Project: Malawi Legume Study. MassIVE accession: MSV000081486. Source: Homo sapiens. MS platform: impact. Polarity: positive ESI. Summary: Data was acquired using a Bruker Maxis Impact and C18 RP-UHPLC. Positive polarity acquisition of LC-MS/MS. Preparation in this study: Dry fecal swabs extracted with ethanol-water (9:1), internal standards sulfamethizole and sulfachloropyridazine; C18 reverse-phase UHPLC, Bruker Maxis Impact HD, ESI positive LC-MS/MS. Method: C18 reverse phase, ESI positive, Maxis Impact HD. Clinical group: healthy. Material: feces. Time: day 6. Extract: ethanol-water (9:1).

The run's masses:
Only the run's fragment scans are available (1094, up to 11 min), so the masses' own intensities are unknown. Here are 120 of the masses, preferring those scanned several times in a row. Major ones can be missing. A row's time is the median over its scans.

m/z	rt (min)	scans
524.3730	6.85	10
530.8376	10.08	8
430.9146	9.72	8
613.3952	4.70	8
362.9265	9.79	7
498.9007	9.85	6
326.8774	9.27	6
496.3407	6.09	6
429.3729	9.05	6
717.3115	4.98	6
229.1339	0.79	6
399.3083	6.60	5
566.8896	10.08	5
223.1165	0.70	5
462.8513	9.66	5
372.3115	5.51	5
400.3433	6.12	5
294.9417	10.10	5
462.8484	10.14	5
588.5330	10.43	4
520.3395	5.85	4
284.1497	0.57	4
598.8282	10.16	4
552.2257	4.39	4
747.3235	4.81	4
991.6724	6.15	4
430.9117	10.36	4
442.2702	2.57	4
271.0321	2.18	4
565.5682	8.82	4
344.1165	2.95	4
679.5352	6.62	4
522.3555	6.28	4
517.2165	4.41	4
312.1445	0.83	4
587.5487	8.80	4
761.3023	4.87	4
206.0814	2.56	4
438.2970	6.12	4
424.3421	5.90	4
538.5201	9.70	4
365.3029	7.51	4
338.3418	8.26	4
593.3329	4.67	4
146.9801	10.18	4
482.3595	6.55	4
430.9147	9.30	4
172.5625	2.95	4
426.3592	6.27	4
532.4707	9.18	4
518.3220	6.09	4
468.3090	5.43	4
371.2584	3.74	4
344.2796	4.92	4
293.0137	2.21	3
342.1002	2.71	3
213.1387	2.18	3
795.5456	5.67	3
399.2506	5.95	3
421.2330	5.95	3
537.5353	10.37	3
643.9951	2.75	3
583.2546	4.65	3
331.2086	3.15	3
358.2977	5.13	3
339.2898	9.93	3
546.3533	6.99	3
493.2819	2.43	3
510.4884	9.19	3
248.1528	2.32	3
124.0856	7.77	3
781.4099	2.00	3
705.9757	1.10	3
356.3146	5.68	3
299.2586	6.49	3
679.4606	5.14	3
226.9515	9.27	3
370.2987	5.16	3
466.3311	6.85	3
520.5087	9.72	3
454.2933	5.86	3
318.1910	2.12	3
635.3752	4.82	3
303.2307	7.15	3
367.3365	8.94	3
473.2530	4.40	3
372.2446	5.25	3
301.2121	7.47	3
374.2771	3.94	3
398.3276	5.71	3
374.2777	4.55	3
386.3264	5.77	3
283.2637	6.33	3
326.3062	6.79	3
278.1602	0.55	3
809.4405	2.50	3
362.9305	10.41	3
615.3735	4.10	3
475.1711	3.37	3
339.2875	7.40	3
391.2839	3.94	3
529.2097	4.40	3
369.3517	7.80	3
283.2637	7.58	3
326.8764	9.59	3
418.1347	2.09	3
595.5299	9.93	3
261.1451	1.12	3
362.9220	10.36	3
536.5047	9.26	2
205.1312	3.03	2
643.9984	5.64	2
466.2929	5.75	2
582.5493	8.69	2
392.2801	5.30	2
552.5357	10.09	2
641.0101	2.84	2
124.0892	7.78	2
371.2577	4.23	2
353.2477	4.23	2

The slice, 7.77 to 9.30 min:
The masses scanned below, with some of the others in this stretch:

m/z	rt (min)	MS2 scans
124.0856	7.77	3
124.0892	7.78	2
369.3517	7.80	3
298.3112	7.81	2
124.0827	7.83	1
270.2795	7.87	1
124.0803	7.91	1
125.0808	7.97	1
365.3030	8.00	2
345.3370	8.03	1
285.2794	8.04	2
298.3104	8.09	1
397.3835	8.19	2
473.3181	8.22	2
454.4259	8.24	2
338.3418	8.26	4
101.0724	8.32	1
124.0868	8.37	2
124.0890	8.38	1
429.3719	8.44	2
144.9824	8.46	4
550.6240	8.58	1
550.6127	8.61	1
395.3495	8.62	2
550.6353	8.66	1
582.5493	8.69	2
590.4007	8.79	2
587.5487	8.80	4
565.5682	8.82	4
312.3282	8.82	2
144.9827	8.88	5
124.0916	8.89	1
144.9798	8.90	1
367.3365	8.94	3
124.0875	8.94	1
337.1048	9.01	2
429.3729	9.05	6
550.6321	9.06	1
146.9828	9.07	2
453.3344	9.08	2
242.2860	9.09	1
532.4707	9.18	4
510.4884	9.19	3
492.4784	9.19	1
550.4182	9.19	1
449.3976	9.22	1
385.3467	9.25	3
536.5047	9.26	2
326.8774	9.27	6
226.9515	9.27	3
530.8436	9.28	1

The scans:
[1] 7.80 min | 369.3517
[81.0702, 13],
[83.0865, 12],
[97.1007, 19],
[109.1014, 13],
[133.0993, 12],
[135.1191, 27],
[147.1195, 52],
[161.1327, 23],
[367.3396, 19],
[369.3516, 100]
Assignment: Ion formula C27H45+; adduct and structure open.

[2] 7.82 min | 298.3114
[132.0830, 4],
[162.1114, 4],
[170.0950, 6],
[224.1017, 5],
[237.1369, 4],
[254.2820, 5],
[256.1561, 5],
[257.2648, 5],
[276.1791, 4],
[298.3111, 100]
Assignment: Ion formula C19H40NO+; adduct and structure open. A better scan would help confirm this.

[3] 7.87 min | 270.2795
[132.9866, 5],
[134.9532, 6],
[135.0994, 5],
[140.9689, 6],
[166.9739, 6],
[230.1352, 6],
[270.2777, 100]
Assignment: Ion formula probably C17H36NO+. A better scan would help confirm this.

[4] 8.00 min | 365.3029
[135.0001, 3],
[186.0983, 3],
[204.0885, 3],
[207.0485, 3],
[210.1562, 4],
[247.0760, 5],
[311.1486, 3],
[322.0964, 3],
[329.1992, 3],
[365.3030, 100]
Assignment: Ion formula probably C21H42NaO3+. Another ion of the same compound would help confirm this.

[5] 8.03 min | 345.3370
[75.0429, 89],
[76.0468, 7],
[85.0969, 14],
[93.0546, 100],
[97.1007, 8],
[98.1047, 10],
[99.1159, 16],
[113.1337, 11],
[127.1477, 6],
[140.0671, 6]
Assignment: Ion formula C21H45O3+; adduct and structure open. A better scan would help confirm this.

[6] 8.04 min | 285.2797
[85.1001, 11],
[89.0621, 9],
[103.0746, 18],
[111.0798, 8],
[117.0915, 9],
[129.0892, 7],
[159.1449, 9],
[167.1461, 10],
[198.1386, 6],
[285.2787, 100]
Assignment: [M+H]+ of C18H36O2; a weak lead is ethyl hexadecanoate, CCCCCCCCCCCCCCCC(=O)OCC or something close to it.

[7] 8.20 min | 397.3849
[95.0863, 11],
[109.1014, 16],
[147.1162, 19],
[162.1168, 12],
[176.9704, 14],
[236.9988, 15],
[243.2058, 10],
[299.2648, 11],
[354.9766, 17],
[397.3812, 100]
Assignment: Ion formula probably C29H49+. A better scan would help confirm this.

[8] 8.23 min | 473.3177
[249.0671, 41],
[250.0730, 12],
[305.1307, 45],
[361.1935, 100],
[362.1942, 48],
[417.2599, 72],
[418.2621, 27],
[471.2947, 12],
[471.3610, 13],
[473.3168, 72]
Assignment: C29H46O3P+; most likely C29H45O3P as [M+H]+. No structure assigned. Confidence 0.76. Likely class: Benzene and substituted derivatives. A better scan would help confirm this.
Peak assignments: 473.3168 C29H46O3P+ precursor; 361.1935 C21H30O3P+ loss of C8H16; 305.1307 C17H22O3P+ loss of C12H24; 249.0671 C13H14O3P+
Candidates for C29H45O3P [M+H]+, with the chance of each: bis(2,4-ditert-butylphenyl) methyl phosphite, COP(Oc1ccc(C(C)(C)C)cc1C(C)(C)C)Oc1ccc(C(C)(C)C)cc1C(C)(C)C (0.17); CC(C)(C)c1ccc(OP(C)(=O)Oc2ccc(C(C)(C)C)cc2C(C)(C)C)c(C(C)(C)C)c1 (0.15); none of these (0.68)

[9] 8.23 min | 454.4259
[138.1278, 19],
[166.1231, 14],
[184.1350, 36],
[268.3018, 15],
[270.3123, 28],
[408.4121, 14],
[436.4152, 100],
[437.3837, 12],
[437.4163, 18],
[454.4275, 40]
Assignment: Ion formula C28H56NO3+; adduct and structure open. A better scan would help confirm this.

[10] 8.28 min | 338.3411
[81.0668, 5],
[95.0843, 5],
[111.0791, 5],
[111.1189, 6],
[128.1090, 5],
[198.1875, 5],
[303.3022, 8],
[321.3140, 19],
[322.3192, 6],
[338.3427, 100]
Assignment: Probably FA 22:1 amide, C22H43NO, as [M+H]+.

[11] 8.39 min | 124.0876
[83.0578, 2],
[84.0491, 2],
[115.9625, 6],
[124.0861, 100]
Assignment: Ion formula probably C6H10N3+. A better scan would help confirm this.

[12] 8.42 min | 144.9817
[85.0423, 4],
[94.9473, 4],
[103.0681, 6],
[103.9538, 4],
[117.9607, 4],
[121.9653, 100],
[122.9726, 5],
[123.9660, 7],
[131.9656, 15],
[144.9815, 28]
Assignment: Likely inorganic or metal-containing ion. Confidence 0.80.

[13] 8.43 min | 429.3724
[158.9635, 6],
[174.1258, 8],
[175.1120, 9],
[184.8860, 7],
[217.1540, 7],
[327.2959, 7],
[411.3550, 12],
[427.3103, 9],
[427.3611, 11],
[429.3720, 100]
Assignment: Ion formula probably C29H49O2+.

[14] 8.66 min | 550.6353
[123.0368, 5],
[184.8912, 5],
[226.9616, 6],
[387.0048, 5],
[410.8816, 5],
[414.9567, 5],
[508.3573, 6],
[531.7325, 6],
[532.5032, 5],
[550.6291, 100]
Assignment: Likely inorganic or metal-containing ion. Confidence 0.65.

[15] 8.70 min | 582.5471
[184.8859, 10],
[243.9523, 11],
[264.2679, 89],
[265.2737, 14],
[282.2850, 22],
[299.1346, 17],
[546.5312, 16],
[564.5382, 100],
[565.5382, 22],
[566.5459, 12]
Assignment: Ion formula C36H72NO4+; adduct and structure open.

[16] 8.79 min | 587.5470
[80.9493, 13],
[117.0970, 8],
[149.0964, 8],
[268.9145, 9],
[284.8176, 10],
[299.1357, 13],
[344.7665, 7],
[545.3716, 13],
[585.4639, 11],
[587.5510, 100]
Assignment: Ion formula probably C36H72N2NaO2+. Another ion of the same compound would help confirm this.

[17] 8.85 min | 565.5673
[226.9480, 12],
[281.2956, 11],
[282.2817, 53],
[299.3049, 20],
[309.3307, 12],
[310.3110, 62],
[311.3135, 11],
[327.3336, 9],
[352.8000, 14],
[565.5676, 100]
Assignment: Ion formula C36H73N2O2+; adduct and structure open. A better scan would help confirm this.

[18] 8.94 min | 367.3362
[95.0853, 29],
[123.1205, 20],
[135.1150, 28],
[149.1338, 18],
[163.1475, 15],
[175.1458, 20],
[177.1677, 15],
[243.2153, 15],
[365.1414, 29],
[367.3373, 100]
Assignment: Ion formula C27H43+; adduct and structure open. A better scan would help confirm this.

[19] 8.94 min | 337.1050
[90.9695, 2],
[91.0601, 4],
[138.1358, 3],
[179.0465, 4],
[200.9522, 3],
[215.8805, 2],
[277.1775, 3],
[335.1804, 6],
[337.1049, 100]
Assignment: Ion formula probably C18H18NaO5+. A better scan would help confirm this.

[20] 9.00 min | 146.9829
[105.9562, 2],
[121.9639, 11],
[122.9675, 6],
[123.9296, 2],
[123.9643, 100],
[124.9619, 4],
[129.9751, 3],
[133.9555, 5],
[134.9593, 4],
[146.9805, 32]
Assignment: Likely inorganic or metal-containing ion. Confidence 0.80.

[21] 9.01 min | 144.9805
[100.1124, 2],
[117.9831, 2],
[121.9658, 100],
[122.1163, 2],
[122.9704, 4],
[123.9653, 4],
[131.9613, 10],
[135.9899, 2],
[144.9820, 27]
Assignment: Likely inorganic or metal-containing ion. Confidence 0.80.

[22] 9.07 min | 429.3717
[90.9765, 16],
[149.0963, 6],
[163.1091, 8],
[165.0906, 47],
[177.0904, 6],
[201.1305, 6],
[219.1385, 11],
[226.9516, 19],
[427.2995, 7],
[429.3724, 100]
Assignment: Ion formula probably C29H49O2+. Confidence 0.71.
Peak assignments: 429.3724 C29H49O2+ precursor; 219.1385 C14H19O2+; 177.0904 C11H13O2+; 165.0906 C10H13O2+; 149.0963 C10H13O+

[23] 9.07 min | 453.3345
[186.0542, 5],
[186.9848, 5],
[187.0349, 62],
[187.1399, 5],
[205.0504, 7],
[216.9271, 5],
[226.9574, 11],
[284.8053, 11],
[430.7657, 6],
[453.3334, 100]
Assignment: Ion formula probably C30H45O3+. A better scan would help confirm this.

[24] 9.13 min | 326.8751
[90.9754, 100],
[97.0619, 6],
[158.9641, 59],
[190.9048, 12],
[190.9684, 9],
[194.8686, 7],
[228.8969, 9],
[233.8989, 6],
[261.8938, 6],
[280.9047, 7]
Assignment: Likely inorganic or metal-containing ion. Confidence 0.80.

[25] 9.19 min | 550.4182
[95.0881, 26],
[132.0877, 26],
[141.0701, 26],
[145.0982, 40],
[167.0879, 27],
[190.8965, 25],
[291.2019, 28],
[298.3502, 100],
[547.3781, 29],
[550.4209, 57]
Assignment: Small ions: 141.0701 C11H9+. No formula scored well. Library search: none.

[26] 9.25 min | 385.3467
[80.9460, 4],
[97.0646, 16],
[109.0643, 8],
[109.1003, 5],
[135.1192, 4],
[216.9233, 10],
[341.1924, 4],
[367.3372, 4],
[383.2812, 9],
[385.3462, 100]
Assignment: Ion formula C27H45O+; adduct and structure open.

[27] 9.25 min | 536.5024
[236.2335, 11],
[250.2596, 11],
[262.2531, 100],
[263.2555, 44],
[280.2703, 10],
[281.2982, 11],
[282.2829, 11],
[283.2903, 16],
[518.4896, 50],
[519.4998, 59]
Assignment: C34H66NO3+; most likely C34H65NO3 as [M+H]+. No structure assigned.

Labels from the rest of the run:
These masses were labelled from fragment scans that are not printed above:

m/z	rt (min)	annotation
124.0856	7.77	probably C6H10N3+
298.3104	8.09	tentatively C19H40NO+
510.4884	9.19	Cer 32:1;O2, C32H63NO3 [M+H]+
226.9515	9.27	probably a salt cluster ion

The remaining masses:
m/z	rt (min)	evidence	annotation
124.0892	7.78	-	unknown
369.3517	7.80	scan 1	probably C27H45+
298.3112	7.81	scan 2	probably C19H40NO+
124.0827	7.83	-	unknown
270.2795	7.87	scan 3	tentatively C17H36NO+
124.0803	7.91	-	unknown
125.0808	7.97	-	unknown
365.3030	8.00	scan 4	tentatively C21H42NaO3+
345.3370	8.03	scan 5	probably C21H45O3+
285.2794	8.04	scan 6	tentatively ethyl hexadecanoate or an isomer, C18H36O2 [M+H]+
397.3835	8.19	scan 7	tentatively C29H49+
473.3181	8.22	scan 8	probably C29H45O3P [M+H]+
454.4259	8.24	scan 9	probably C28H56NO3+
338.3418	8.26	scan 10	likely FA 22:1 amide, C22H43NO [M+H]+, usually a lab contaminant
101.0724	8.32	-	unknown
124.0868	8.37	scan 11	tentatively C6H10N3+
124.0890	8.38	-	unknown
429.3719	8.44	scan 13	tentatively C29H49O2+
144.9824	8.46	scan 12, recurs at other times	probably an inorganic or metal-containing ion (perhaps background, or a peak's tail)
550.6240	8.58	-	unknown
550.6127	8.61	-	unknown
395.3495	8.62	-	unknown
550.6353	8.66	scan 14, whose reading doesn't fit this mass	unknown
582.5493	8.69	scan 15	probably C36H72NO4+
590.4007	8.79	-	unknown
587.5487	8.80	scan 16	tentatively C36H72N2NaO2+
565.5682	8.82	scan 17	probably C36H73N2O2+
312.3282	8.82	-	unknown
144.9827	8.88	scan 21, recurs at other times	probably an inorganic or metal-containing ion (perhaps background, or a peak's tail)
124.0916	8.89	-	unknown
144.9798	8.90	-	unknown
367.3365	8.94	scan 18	probably C27H43+
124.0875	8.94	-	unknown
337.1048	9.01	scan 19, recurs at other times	tentatively C18H18NaO5+ (perhaps background, or a peak's tail)
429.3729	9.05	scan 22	tentatively C29H49O2+
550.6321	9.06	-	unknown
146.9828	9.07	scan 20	probably an inorganic or metal-containing ion
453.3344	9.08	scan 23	tentatively C30H45O3+
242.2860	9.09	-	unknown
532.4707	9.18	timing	probably [M+Na]+ of the molecule that gives 510.4884 (Cer 32:1;O2)
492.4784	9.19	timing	probably [M+H-H2O]+ of the molecule that gives 510.4884 (Cer 32:1;O2)
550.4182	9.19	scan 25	unknown
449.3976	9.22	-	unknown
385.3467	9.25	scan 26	probably C27H45O+
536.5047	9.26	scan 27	probably C34H65NO3 [M+H]+
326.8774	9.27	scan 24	probably an inorganic or metal-containing ion
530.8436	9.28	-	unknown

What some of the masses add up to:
- At 9.19 min, 3 masses probably come from one molecule, Cer 32:1;O2 (C32H63NO3): 510.4884 [M+H]+, 532.4707 [M+Na]+ and 492.4784 [M+H-H2O]+.